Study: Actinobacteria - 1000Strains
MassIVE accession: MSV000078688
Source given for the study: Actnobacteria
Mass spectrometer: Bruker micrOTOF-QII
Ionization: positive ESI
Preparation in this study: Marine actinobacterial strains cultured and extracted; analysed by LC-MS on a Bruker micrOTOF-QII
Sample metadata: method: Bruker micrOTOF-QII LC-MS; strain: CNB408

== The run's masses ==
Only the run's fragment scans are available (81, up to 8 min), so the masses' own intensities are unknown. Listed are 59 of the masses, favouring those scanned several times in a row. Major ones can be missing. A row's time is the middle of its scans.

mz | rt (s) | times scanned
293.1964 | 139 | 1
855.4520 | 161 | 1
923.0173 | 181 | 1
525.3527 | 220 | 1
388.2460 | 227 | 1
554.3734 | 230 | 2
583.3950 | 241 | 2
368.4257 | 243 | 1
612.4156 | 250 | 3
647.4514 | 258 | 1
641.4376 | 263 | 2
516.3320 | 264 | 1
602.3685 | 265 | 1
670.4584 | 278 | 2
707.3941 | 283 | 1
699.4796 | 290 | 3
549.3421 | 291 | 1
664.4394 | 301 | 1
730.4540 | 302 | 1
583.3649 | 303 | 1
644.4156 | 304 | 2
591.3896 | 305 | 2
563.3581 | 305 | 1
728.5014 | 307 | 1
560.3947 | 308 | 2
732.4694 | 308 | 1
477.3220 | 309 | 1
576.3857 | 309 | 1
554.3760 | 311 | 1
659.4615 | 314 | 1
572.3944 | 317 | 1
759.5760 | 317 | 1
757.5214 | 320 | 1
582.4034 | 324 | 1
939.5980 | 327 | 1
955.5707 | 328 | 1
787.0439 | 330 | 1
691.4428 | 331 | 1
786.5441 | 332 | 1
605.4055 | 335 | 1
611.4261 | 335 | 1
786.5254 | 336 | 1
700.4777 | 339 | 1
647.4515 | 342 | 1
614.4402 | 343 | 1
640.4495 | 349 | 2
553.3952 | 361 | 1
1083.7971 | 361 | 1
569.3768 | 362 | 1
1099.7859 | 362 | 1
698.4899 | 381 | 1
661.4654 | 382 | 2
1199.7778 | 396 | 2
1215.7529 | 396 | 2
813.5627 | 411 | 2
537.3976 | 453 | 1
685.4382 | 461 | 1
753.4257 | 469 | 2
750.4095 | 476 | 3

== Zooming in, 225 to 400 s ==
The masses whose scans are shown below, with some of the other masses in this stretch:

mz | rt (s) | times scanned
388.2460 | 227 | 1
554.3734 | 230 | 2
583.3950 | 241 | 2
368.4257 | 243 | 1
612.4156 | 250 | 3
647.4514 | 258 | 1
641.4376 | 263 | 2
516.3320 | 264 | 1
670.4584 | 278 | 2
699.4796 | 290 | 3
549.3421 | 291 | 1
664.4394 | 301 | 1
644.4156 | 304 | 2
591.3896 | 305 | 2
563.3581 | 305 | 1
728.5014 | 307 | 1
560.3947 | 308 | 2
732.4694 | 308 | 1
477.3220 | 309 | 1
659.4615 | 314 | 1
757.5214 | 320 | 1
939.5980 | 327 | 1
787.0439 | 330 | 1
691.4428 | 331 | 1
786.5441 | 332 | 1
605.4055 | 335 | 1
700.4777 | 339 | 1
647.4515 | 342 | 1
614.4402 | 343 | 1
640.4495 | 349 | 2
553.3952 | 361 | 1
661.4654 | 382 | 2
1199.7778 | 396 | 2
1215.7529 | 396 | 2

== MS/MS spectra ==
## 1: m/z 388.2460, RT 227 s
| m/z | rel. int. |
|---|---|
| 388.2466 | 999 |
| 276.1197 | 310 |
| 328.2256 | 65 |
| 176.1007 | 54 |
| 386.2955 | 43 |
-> Ion formula probably C21H35NNaO4+. Confidence 0.71.
Fragment ions: 388.2466 precursor; 328.2256 C19H31NNaO2+ loss of C2H4O2; 276.1197 C13H19NNaO4+
Ranked candidates for C21H35NO4 [M+Na]+: 14% CCCCC1C(C(=O)OC(C)(C)C)=C(C)NC(C)=C1C(=O)OC(C)(C)C; 86% not listed

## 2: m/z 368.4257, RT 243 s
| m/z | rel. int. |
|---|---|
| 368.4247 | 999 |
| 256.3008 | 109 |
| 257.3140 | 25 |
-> Ion C25H54N+, likely [M]+ of C25H54N; structure open. Confidence 0.75. Likely class: Organonitrogen compounds.
Fragment ions: 368.4247 precursor; 256.3008 C17H38N+
Ranked candidates for C25H54N [M]+: 47% methyltrioctylammonium, CCCCCCCC[N+](C)(CCCCCCCC)CCCCCCCC; 53% not listed

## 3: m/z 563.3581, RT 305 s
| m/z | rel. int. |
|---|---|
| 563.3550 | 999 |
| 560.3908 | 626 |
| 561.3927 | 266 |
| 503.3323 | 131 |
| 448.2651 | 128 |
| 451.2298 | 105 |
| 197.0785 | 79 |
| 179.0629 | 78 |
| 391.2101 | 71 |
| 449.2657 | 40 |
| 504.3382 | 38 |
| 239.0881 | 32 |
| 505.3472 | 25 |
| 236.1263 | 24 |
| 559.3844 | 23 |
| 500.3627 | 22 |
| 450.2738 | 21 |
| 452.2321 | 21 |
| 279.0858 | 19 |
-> Ion formula probably C30H52NaO8+.

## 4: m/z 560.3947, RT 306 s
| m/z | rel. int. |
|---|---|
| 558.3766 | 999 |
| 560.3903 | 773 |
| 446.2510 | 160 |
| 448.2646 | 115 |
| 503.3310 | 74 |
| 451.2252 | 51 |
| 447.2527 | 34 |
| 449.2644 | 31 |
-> Composition C31H55NNaO6+; not identified further. A better scan would help confirm this.

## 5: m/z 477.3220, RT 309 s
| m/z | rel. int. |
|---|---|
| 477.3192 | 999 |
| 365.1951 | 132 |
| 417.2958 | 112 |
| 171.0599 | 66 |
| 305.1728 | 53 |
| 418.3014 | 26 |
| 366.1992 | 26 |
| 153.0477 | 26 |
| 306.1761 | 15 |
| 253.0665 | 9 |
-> Ion formula probably C26H46NaO6+. Confidence 0.62.
Fragment ions: 477.3192 precursor; 417.2958 C24H42NaO4+ loss of C2H4O2; 365.1951 C18H30NaO6+; 305.1728 C16H26NaO4+

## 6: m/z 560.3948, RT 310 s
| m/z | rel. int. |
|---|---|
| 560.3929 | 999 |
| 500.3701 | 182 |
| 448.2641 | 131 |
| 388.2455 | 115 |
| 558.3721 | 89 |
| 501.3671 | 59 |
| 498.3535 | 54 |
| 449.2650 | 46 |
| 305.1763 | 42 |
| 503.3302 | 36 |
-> Ion C31H55NNaO6+, likely [M+Na]+ of C31H55NO6; structure open. Confidence 0.84.
Fragment ions: 560.3929 precursor; 503.3302 C28H48NaO6+ loss of C3H7N; 500.3701 C29H51NNaO4+ loss of C2H4O2; 448.2641 C23H39NNaO6+; 388.2455 C21H35NNaO4+; 305.1763 C18H25O4+

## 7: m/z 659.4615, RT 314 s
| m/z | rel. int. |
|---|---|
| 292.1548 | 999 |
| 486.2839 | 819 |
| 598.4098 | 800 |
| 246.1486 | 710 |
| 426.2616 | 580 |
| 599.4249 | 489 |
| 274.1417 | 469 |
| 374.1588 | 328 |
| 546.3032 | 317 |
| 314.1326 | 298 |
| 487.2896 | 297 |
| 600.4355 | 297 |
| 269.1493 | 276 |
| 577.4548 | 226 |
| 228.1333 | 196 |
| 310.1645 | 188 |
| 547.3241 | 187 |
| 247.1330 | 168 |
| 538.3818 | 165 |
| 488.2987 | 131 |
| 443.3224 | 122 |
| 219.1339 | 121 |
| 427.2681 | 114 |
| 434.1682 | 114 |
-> Ion C36H64N2NaO7+, likely [M+Na]+ of C36H64N2O7; structure open. A better scan would help confirm this. Confidence 0.78.
Fragment ions: 599.4249 C35H60NaO6+ loss of CH4N2O; 598.4098 C34H57NNaO6+ loss of C2H7NO; 488.2987 C26H43NNaO6+; 486.2839 C26H41NNaO6+; 443.3224 C25H44N2NaO3+; 426.2616 C24H37NNaO4+; 374.1588 C18H25NNaO6+; 292.1548 C16H22NO4+; 247.1330 C15H19O3+

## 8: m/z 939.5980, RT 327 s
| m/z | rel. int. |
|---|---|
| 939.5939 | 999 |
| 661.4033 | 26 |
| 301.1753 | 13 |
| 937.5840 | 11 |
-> Likely CC(C)(C)c1cc(CCC(=O)OCC(CO)(COC(=O)CCc2cc(C(C)(C)C)c(O)c(C(C)(C)C)c2)COC(=O)CCc2cc(C(C)(C)C)c(O)c(C(C)(C)C)c2)cc(C(C)(C)C)c1O (C56H84O10, [M+Na]+). Confidence 0.70.
Fragment ions: 939.5939 precursor; 661.4033 C39H58NaO7+; 301.1753 C17H26NaO3+
Ranked candidates for C56H84O10 [M+Na]+: 70% CC(C)(C)c1cc(CCC(=O)OCC(CO)(COC(=O)CCc2cc(C(C)(C)C)c(O)c(C(C)(C)C)c2)COC(=O)CCc2cc(C(C)(C)C)c(O)c(C(C)(C)C)c2)cc(C(C)(C)C)c1O; 30% not listed

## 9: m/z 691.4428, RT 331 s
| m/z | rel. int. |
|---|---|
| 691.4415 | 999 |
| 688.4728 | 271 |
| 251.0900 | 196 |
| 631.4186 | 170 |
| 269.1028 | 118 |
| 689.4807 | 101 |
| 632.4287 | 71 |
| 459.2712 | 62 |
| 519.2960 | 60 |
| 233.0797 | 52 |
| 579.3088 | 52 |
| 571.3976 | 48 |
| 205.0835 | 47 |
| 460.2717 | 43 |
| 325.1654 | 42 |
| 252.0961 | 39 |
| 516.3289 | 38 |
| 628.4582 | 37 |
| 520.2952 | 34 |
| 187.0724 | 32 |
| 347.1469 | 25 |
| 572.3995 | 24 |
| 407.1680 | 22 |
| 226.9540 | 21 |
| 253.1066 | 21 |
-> Ion formula probably C37H64NaO10+. Confidence 0.58.
Fragment ions: 691.4415 precursor; 631.4186 C35H60NaO8+ loss of C2H4O2; 579.3088 C29H48NaO10+; 519.2960 C27H44NaO8+; 459.2712 C25H40NaO6+; 407.1680 C19H28NaO8+; 325.1654 C17H25O6+; 269.1028 C13H17O6+; 205.0835 C10H14NaO3+; 187.0724 C10H12NaO2+

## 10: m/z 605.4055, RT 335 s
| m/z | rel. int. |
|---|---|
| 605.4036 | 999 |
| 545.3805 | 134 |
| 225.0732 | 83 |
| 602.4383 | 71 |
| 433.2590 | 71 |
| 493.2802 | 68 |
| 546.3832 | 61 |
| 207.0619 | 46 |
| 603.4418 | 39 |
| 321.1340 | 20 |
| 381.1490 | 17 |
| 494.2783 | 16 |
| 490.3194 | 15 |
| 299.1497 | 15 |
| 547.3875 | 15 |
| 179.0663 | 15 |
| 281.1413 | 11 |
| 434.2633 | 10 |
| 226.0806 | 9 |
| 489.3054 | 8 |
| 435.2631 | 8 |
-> Ion formula probably C33H58NaO8+. Confidence 0.58.
Fragment ions: 605.4036 precursor; 545.3805 C31H54NaO6+ loss of C2H4O2; 493.2802 C25H42NaO8+; 433.2590 C23H38NaO6+; 381.1490 C17H26NaO8+; 321.1340 C17H21O6+; 299.1497 C15H23O6+; 225.0732 C9H14NaO5+; 207.0619 C9H12NaO4+; 179.0663 C8H12NaO3+

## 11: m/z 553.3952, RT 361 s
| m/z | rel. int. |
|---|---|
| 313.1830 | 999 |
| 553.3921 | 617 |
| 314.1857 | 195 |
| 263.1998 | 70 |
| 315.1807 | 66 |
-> Ion formula probably C30H58NaO5S+. A better scan would help confirm this. Confidence 0.66.
Ranked candidates for C30H58O5S [M+Na]+: 24% Didodecyl 3,3'-sulphinylbispropionate, CCCCCCCCCCCCOC(=O)CC[S+]([O-])CCC(=O)OCCCCCCCCCCCC; 76% not listed

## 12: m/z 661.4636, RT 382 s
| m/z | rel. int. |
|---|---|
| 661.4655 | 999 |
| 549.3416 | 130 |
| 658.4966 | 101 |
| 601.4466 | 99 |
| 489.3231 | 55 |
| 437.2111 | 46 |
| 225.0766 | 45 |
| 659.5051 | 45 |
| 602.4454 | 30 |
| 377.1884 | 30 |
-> Ion C37H66NaO8+, likely [M+Na]+ of C37H66O8; structure open. Confidence 0.86.
Fragment ions: 661.4655 precursor; 549.3416 C29H50NaO8+; 489.3231 C27H46NaO6+; 437.2111 C21H34NaO8+; 225.0766 C11H13O5+

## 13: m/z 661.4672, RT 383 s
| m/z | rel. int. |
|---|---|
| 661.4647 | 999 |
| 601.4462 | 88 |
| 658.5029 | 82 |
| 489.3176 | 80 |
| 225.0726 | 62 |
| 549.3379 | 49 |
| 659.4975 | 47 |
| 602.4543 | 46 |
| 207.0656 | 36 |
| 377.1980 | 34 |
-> Ion C37H66NaO8+, likely [M+Na]+ of C37H66O8; structure open. A better scan would help confirm this. Confidence 0.81.
Fragment ions: 661.4647 precursor; 549.3379 C29H50NaO8+; 489.3176 C27H46NaO6+; 225.0726 C9H14NaO5+; 207.0656 C11H11O4+

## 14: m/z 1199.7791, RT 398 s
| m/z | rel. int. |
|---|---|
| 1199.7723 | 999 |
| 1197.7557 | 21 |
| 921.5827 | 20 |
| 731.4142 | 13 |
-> Ion formula probably C73H108NaO12+. Confidence 0.54.

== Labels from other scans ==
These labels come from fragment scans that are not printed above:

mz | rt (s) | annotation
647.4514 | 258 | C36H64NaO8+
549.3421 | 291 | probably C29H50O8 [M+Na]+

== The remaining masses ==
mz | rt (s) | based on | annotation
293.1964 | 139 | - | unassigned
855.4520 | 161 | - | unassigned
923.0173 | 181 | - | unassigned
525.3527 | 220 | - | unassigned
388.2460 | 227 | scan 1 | tentatively C21H35NNaO4+
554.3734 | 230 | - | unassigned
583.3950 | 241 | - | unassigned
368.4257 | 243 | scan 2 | probably C25H54N [M]+
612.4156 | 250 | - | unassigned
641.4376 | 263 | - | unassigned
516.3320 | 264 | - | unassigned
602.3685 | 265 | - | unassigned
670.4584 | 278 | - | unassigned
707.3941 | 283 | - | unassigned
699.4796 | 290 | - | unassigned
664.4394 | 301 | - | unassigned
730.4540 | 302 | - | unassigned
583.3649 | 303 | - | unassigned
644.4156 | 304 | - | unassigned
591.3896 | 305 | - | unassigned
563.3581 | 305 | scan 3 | tentatively C30H52NaO8+
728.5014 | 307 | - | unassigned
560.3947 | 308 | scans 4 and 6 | probably C31H55NO6 [M+Na]+
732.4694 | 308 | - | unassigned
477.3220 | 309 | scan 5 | tentatively C26H46NaO6+
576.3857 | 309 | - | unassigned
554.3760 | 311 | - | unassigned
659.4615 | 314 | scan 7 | probably C36H64N2O7 [M+Na]+
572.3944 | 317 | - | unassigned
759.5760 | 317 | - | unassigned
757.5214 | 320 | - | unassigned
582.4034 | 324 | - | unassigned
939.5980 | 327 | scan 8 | likely CC(C)(C)c1cc(CCC(=O)OCC(CO)(COC(=O)CCc2cc(C(C)(C)C)c(O)c(C(C)(C)C)c2)COC(=O)CCc2cc(C(C)(C)C)c(O)c(C(C)(C)C)c2)cc(C(C)(C)C)c1O, C56H84O10 [M+Na]+, usually a lab contaminant
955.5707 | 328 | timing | probably [M+K]+ of the molecule that gives 939.5980 (C56H84O10), usually a lab contaminant
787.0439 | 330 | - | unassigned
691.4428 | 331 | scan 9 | tentatively C37H64NaO10+
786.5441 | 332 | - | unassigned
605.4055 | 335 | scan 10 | tentatively C33H58NaO8+
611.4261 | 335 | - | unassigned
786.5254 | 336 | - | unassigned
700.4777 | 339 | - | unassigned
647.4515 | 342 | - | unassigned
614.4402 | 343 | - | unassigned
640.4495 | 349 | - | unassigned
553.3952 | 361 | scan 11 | tentatively C30H58NaO5S+
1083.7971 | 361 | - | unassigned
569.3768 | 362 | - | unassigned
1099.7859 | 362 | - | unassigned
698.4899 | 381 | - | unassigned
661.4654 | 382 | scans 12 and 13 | probably C37H66O8 [M+Na]+
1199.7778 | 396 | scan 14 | tentatively C73H108NaO12+
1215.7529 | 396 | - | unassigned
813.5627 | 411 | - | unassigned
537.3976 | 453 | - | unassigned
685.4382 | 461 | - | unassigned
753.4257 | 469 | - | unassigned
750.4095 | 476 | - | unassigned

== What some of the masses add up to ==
- At 327 s, 2 masses probably come from one molecule, likely CC(C)(C)c1cc(CCC(=O)OCC(CO)(COC(=O)CCc2cc(C(C)(C)C)c(O)c(C(C)(C)C)c2)COC(=O)CCc2cc(C(C)(C)C)c(O)c(C(C)(C)C)c2)cc(C(C)(C)C)c1O (C56H84O10), usually a lab contaminant: 939.5980 [M+Na]+ and 955.5707 [M+K]+.